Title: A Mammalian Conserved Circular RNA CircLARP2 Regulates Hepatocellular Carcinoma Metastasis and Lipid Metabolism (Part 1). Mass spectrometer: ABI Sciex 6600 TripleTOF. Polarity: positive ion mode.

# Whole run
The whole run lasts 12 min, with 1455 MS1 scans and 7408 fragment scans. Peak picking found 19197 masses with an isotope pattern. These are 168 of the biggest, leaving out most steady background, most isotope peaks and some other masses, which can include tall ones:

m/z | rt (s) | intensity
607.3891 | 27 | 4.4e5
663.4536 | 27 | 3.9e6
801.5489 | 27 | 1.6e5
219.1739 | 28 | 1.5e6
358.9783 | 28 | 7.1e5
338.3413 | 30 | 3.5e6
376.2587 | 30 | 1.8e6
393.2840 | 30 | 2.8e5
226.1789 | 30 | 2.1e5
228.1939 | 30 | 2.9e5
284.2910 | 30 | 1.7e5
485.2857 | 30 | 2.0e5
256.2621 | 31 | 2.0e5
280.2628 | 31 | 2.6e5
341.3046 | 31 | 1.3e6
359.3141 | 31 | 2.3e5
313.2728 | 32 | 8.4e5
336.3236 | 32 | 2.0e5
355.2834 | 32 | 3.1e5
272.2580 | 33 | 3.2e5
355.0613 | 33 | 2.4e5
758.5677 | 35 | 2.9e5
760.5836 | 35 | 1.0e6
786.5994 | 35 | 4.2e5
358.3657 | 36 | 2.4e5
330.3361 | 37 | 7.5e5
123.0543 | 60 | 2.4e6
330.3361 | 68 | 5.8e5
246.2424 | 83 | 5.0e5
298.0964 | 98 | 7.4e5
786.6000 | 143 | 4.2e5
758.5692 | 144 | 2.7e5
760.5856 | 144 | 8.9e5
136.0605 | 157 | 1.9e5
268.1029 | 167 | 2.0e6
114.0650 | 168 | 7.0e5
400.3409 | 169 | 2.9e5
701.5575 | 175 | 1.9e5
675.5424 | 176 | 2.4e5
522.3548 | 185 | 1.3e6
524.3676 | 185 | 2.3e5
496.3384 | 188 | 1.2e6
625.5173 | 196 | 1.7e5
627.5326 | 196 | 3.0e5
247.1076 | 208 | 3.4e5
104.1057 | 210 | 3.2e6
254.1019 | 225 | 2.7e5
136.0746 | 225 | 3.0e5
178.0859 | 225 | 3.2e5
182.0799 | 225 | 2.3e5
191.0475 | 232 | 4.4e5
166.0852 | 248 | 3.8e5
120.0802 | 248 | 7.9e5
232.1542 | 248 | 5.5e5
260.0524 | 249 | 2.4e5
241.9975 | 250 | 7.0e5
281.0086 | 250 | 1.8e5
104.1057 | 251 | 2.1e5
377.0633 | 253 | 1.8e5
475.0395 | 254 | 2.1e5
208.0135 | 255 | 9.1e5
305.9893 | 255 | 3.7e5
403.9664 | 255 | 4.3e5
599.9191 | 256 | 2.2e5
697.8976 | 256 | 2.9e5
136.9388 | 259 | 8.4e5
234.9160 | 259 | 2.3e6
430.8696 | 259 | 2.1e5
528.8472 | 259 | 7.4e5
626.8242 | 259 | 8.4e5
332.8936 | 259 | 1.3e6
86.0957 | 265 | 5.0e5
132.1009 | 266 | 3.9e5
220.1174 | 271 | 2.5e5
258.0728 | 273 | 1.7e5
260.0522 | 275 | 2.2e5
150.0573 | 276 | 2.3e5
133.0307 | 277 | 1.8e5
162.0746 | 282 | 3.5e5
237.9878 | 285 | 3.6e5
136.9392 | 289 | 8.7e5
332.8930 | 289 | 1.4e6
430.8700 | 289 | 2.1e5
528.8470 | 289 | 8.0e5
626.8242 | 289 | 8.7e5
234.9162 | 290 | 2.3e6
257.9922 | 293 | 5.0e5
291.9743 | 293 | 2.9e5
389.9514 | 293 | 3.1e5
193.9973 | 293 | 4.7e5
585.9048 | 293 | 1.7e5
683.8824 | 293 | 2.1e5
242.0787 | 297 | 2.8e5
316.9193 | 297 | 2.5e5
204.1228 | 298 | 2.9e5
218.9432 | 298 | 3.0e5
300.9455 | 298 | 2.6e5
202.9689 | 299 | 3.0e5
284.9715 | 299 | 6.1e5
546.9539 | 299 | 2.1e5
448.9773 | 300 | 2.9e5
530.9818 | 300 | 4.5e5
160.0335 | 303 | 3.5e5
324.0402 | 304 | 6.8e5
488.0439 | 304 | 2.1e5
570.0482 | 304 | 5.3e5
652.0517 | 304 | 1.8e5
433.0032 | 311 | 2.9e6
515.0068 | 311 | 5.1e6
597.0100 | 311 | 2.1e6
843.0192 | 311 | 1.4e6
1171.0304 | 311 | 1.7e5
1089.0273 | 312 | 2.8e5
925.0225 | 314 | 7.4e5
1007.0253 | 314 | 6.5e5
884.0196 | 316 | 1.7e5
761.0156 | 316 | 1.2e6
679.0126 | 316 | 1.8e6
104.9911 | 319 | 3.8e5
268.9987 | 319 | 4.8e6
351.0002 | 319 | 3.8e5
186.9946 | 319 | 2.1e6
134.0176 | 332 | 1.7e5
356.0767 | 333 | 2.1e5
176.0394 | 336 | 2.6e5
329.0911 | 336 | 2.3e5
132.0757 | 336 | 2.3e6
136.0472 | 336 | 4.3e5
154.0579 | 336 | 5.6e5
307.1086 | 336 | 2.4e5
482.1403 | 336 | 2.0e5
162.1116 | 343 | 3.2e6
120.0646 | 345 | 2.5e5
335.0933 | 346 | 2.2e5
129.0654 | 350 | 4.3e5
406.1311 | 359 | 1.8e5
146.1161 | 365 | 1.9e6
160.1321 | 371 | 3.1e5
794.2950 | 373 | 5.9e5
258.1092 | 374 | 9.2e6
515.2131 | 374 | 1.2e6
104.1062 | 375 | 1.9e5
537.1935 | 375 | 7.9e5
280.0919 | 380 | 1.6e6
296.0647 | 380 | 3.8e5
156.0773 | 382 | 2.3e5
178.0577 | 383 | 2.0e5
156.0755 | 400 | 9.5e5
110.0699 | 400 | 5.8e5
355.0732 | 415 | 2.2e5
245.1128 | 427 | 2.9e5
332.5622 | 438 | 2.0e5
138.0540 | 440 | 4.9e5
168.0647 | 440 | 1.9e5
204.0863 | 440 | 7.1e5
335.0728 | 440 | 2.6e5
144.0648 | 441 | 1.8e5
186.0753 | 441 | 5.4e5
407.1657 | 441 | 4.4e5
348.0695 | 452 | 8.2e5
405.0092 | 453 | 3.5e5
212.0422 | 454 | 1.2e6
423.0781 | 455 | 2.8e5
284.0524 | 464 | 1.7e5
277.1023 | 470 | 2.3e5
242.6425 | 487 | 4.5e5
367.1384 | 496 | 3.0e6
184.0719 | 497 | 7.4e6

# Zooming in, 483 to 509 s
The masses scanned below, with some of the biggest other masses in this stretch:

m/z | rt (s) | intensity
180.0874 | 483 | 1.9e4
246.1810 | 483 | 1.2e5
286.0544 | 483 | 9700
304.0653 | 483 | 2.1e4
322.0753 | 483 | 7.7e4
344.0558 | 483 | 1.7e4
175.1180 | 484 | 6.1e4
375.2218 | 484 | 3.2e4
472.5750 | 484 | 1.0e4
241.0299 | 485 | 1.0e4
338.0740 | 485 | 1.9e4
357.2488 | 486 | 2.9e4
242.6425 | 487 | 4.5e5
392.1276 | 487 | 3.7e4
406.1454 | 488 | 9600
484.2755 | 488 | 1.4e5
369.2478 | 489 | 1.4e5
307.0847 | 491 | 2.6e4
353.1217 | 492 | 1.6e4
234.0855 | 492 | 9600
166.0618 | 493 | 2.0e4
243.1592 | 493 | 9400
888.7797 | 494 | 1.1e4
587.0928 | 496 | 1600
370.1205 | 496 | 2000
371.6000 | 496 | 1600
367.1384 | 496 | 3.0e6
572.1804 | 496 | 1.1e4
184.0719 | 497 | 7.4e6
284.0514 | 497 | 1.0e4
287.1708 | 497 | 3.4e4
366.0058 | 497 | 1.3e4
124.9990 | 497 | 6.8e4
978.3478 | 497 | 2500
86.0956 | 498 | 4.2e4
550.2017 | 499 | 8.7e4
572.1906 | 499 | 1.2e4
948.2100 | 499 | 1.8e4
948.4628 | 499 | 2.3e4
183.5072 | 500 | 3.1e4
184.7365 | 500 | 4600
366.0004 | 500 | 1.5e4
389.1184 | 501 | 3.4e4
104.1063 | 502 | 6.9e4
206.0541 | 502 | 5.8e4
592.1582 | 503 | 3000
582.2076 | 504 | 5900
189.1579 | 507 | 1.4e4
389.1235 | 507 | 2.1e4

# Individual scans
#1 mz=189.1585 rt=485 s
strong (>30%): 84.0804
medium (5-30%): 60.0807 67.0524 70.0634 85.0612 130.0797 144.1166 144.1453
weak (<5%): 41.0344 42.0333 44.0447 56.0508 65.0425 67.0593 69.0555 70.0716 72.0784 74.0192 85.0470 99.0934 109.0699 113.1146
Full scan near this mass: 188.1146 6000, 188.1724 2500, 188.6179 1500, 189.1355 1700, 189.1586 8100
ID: Composition C9H21N2O2+; not identified further. This scan alone may not settle the call.
Assigned peaks:
  60.0807: C3H10N+
  84.0804: C5H10N+

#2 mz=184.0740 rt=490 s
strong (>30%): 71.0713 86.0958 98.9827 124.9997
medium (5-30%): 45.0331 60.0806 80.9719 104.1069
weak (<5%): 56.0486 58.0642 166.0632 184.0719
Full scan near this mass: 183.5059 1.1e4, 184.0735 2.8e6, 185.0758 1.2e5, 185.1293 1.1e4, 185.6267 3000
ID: Composition C5H15NO4P+; not identified further.
Assigned peaks:
  45.0331: C2H5O+
  60.0806: C3H10N+
  86.0958: C5H12N+ loss of H3PO4
  98.9827: H4O4P+ loss of C5H11N
  104.1069: C5H14NO+ loss of HPO3
  124.9997: C2H6O4P+ loss of C3H9N
  184.0719: C5H15NO4P+ (precursor)

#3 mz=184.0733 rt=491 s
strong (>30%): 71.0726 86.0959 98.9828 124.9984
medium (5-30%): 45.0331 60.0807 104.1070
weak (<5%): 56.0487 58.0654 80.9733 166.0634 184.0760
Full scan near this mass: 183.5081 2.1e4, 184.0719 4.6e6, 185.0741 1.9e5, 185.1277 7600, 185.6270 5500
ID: Composition C5H15NO4P+; not identified further.
Assigned peaks:
  45.0331: C2H5O+
  60.0807: C3H10N+
  80.9733: H2O3P+
  86.0959: C5H12N+ loss of H3PO4
  98.9828: H4O4P+ loss of C5H11N
  104.1070: C5H14NO+ loss of HPO3
  124.9984: C2H6O4P+ loss of C3H9N

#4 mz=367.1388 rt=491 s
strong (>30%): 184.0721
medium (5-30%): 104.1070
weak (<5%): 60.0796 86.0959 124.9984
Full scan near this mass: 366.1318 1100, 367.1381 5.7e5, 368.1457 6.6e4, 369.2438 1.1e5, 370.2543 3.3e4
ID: Elutes with scan 2, and together they fit one molecule, C5H14NO4P, as [M+H]+ there and [2M+H]+ here. That would make the ion C10H29N2O8P2+.
Assigned peaks:
  104.1070: C5H14NO+
  184.0721: C5H15NO4P+

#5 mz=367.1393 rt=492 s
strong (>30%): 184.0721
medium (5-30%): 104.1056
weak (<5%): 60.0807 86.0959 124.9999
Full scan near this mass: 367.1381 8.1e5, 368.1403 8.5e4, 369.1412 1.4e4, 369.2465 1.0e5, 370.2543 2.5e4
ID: Comes out with scan 2, and the two masses fit one molecule, C5H14NO4P, as [M+H]+ there and [2M+H]+ here. That would make the ion C10H29N2O8P2+.
Assigned peaks:
  86.0959: C5H12N+
  104.1056: C5H14NO+
  184.0721: C5H15NO4P+

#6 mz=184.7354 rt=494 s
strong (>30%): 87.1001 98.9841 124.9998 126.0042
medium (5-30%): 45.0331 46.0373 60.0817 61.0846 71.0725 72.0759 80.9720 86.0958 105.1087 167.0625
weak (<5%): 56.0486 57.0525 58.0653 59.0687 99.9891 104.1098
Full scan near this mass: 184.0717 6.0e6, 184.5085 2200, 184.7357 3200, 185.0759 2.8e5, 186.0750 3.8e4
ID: No confident formula. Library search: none. The spectrum may be mixed.

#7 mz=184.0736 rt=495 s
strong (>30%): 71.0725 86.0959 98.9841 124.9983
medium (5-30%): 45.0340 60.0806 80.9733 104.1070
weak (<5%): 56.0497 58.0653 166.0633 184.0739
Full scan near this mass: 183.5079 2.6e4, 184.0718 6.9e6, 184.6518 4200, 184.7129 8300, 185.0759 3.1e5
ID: Composition C5H15NO4P+; not identified further.
Assigned peaks:
  45.0340: C2H5O+
  60.0806: C3H10N+
  80.9733: H2O3P+
  86.0959: C5H12N+ loss of H3PO4
  98.9841: H4O4P+ loss of C5H11N
  104.1070: C5H14NO+ loss of HPO3
  124.9983: C2H6O4P+ loss of C3H9N
  184.0739: C5H15NO4P+ (precursor)

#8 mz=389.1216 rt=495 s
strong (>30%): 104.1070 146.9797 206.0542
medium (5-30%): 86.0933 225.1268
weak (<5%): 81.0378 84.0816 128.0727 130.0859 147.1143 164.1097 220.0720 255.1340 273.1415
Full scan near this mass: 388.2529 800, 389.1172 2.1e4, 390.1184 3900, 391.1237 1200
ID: Appears at about the same time as scan 2, and the two masses fit one molecule, C5H14NO4P, as [M+H]+ there and [2M+Na]+ here. That would make the ion C10H28N2NaO8P2+.
Assigned peaks:
  104.1070: C5H14NO+
  206.0542: C5H14NNaO4P+

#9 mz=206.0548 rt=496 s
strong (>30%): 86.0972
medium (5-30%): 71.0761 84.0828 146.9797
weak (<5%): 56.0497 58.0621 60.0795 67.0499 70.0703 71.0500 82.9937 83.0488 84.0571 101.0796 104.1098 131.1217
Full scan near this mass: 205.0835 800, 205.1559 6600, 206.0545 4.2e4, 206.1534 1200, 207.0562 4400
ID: Appears at about the same time as scan 2, and the two masses fit one molecule, C5H14NO4P, as [M+H]+ there and [M+Na]+ here. That would make the ion C5H14NNaO4P+.
Assigned peaks:
  86.0972: C5H12N+

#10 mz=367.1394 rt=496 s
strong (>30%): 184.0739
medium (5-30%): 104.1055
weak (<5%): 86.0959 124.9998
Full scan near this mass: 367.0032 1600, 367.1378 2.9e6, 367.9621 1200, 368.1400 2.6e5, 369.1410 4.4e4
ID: Comes out with scan 2, and the two masses fit one molecule, C5H14NO4P, as [M+H]+ there and [2M+H]+ here. So this ion is probably C10H29N2O8P2+.
Assigned peaks:
  86.0959: C5H12N+
  104.1055: C5H14NO+
  184.0739: C5H15NO4P+

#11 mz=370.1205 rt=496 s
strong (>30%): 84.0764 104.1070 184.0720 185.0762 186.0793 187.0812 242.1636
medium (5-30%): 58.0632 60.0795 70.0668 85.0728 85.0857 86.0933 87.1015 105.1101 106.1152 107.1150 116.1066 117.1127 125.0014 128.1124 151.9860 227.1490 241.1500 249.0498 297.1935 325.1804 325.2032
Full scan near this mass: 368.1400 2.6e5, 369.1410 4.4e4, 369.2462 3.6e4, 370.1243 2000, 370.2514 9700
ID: Small ions: 117.1127 C4H13N4+, 104.1070 C5H14NO+, 60.0795 C3H10N+. No confident formula. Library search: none.

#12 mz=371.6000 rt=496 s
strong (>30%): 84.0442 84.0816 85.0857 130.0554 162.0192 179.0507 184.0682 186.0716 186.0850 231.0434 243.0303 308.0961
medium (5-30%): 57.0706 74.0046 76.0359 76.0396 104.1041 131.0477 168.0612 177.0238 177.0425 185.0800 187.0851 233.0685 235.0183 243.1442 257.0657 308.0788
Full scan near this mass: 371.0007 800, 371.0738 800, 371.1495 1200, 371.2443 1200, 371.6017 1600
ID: Small ions: 84.0816 C5H10N+, 84.0442 C4H6NO+, 76.0396 C2H6NO2+, 57.0706 C4H9+. No confident formula. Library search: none. The spectrum may be mixed.

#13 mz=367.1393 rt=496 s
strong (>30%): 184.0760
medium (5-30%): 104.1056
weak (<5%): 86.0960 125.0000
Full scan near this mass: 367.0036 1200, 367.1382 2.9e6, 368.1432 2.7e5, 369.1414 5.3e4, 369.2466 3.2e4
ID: Comes out with scan 2, and together they fit one molecule, C5H14NO4P, as [M+H]+ there and [2M+H]+ here. That would make the ion C10H29N2O8P2+.
Assigned peaks:
  86.0960: C5H12N+
  104.1056: C5H14NO+

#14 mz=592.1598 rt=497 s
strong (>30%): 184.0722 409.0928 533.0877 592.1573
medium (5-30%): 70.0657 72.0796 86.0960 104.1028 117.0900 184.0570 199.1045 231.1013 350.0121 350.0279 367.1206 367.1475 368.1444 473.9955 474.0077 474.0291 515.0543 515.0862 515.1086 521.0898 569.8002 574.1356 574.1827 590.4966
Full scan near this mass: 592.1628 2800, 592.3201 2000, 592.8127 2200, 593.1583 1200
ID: Mass differences fit C3H9N to 533.0877. Small ions: 86.0960 C5H12N+, 72.0796 C4H10N+, 70.0657 C4H8N+. Formula candidates: C22H30N3O16+, score 0.12. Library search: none. The spectrum may be mixed.

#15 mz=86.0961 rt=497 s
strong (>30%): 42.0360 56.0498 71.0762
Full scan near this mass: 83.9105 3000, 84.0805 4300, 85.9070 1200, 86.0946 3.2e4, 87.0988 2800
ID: Elutes with scan 2, whose fragments include this mass, so it may be a piece formed before the scan. Going by this scan only: Composition C5H12N+; not identified further. This scan alone may not settle the call.
Assigned peaks:
  56.0498: C3H6N+ loss of C2H6

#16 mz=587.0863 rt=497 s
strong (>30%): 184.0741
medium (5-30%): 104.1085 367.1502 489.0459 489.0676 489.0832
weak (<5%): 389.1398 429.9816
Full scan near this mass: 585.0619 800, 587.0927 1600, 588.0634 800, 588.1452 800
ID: Formula candidates: C23H23O18+, score 0.63. If right, neutral C23H22O18, [M+H]+. If C23H23O18+: peaks explained: 489.0832 C19H21O15+, 489.0459 C18H17O16+. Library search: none.

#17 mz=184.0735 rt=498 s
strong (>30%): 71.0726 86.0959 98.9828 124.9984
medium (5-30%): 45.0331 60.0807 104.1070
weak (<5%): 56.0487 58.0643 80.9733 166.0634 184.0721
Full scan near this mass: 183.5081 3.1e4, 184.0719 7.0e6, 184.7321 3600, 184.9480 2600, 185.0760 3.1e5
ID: Composition C5H15NO4P+; not identified further.
Assigned peaks:
  45.0331: C2H5O+
  60.0807: C3H10N+
  80.9733: H2O3P+
  86.0959: C5H12N+ loss of H3PO4
  98.9828: H4O4P+ loss of C5H11N
  104.1070: C5H14NO+ loss of HPO3
  124.9984: C2H6O4P+ loss of C3H9N
  184.0721: C5H15NO4P+ (precursor)

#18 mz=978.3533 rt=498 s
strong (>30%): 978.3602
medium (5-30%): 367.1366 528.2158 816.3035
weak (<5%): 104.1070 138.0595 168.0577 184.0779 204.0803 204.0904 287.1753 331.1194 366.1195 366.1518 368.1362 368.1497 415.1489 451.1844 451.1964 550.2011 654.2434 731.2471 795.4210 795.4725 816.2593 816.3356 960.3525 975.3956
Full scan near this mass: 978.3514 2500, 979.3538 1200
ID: Mass differences fit C6H10O5 to 816.3035, C12H20O10 to 654.2434. Small ions: 104.1070 C5H14NO+. No confident formula. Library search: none.

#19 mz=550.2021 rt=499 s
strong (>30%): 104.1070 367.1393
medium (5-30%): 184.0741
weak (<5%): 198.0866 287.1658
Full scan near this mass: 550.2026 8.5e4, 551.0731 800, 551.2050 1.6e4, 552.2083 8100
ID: Small ions: 104.1070 C5H14NO+. Formula candidates: C25H32N3O11+, score 0.10. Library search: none.

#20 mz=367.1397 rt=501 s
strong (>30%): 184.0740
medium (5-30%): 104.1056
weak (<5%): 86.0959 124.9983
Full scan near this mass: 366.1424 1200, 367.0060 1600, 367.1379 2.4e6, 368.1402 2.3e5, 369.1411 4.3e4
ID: Elutes with scan 2, and together they fit one molecule, C5H14NO4P, as [M+H]+ there and [2M+H]+ here. So this ion is probably C10H29N2O8P2+.
Assigned peaks:
  86.0959: C5H12N+
  104.1056: C5H14NO+
  184.0740: C5H15NO4P+

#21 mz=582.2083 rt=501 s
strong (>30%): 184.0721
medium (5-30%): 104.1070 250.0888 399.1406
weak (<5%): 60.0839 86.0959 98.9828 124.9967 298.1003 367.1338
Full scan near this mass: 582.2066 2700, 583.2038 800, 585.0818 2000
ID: Small ions: 104.1070 C5H14NO+. Formula candidates: C32H33NNaO8+, score 0.13. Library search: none.

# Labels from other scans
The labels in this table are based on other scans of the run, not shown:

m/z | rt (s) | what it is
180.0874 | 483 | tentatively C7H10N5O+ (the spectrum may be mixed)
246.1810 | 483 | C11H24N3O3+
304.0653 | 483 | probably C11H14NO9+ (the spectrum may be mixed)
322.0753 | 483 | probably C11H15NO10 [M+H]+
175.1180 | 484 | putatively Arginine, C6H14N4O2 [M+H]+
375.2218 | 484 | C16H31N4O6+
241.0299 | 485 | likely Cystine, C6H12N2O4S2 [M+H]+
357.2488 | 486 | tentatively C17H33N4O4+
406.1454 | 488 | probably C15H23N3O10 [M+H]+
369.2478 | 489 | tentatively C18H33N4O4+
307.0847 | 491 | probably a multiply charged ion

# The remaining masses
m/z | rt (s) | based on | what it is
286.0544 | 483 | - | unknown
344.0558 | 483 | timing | probably [M+Na]+ of the molecule that gives 322.0753 (C11H15NO10)
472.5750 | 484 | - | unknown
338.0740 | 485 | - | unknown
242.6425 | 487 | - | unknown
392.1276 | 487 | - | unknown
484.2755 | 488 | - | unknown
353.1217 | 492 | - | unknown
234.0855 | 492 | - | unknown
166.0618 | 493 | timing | probably [M+H-H2O]+ of the molecule that gives 184.0719 (C5H14NO4P)
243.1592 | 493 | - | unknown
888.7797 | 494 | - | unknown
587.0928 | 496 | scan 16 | unknown
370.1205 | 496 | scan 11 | unknown
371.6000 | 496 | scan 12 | unknown
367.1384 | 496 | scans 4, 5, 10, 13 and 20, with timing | probably [2M+H]+ of the molecule that gives 184.0719 (C5H14NO4P)
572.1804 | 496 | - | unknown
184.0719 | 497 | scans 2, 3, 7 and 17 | C5H15NO4P+, which with 206.0541, 166.0618, 367.1384, 389.1184, 86.0956 and 124.9990 fits [M+H]+ of C5H14NO4P
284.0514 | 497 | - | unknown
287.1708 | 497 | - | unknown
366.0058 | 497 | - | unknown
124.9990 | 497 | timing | probably an in-source fragment of the molecule that gives 184.0719 (C5H14NO4P)
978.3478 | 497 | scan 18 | unknown
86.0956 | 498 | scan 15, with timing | C5H12N+, probably an in-source fragment of the molecule that gives 184.0719 (C5H14NO4P)
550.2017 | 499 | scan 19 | unknown
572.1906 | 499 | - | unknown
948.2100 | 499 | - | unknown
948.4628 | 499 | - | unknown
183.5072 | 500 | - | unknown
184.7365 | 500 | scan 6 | unknown
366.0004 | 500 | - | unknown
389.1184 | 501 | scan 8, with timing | probably [2M+Na]+ of the molecule that gives 184.0719 (C5H14NO4P)
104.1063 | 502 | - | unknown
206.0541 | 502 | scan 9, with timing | probably [M+Na]+ of the molecule that gives 184.0719 (C5H14NO4P)
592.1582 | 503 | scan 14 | unknown
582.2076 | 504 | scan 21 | unknown
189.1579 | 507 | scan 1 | probably C9H21N2O2+
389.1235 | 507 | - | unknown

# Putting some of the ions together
- At 483 s, 2 masses probably come from one molecule, C11H15NO10: 322.0753 [M+H]+ and 344.0558 [M+Na]+.
- At 497 s, 7 masses probably come from one molecule, C5H14NO4P: 184.0719 [M+H]+, 206.0541 [M+Na]+, 166.0618 [M+H-H2O]+, 367.1384 [2M+H]+, 389.1184 [2M+Na]+, 86.0956 fragment and 124.9990 fragment.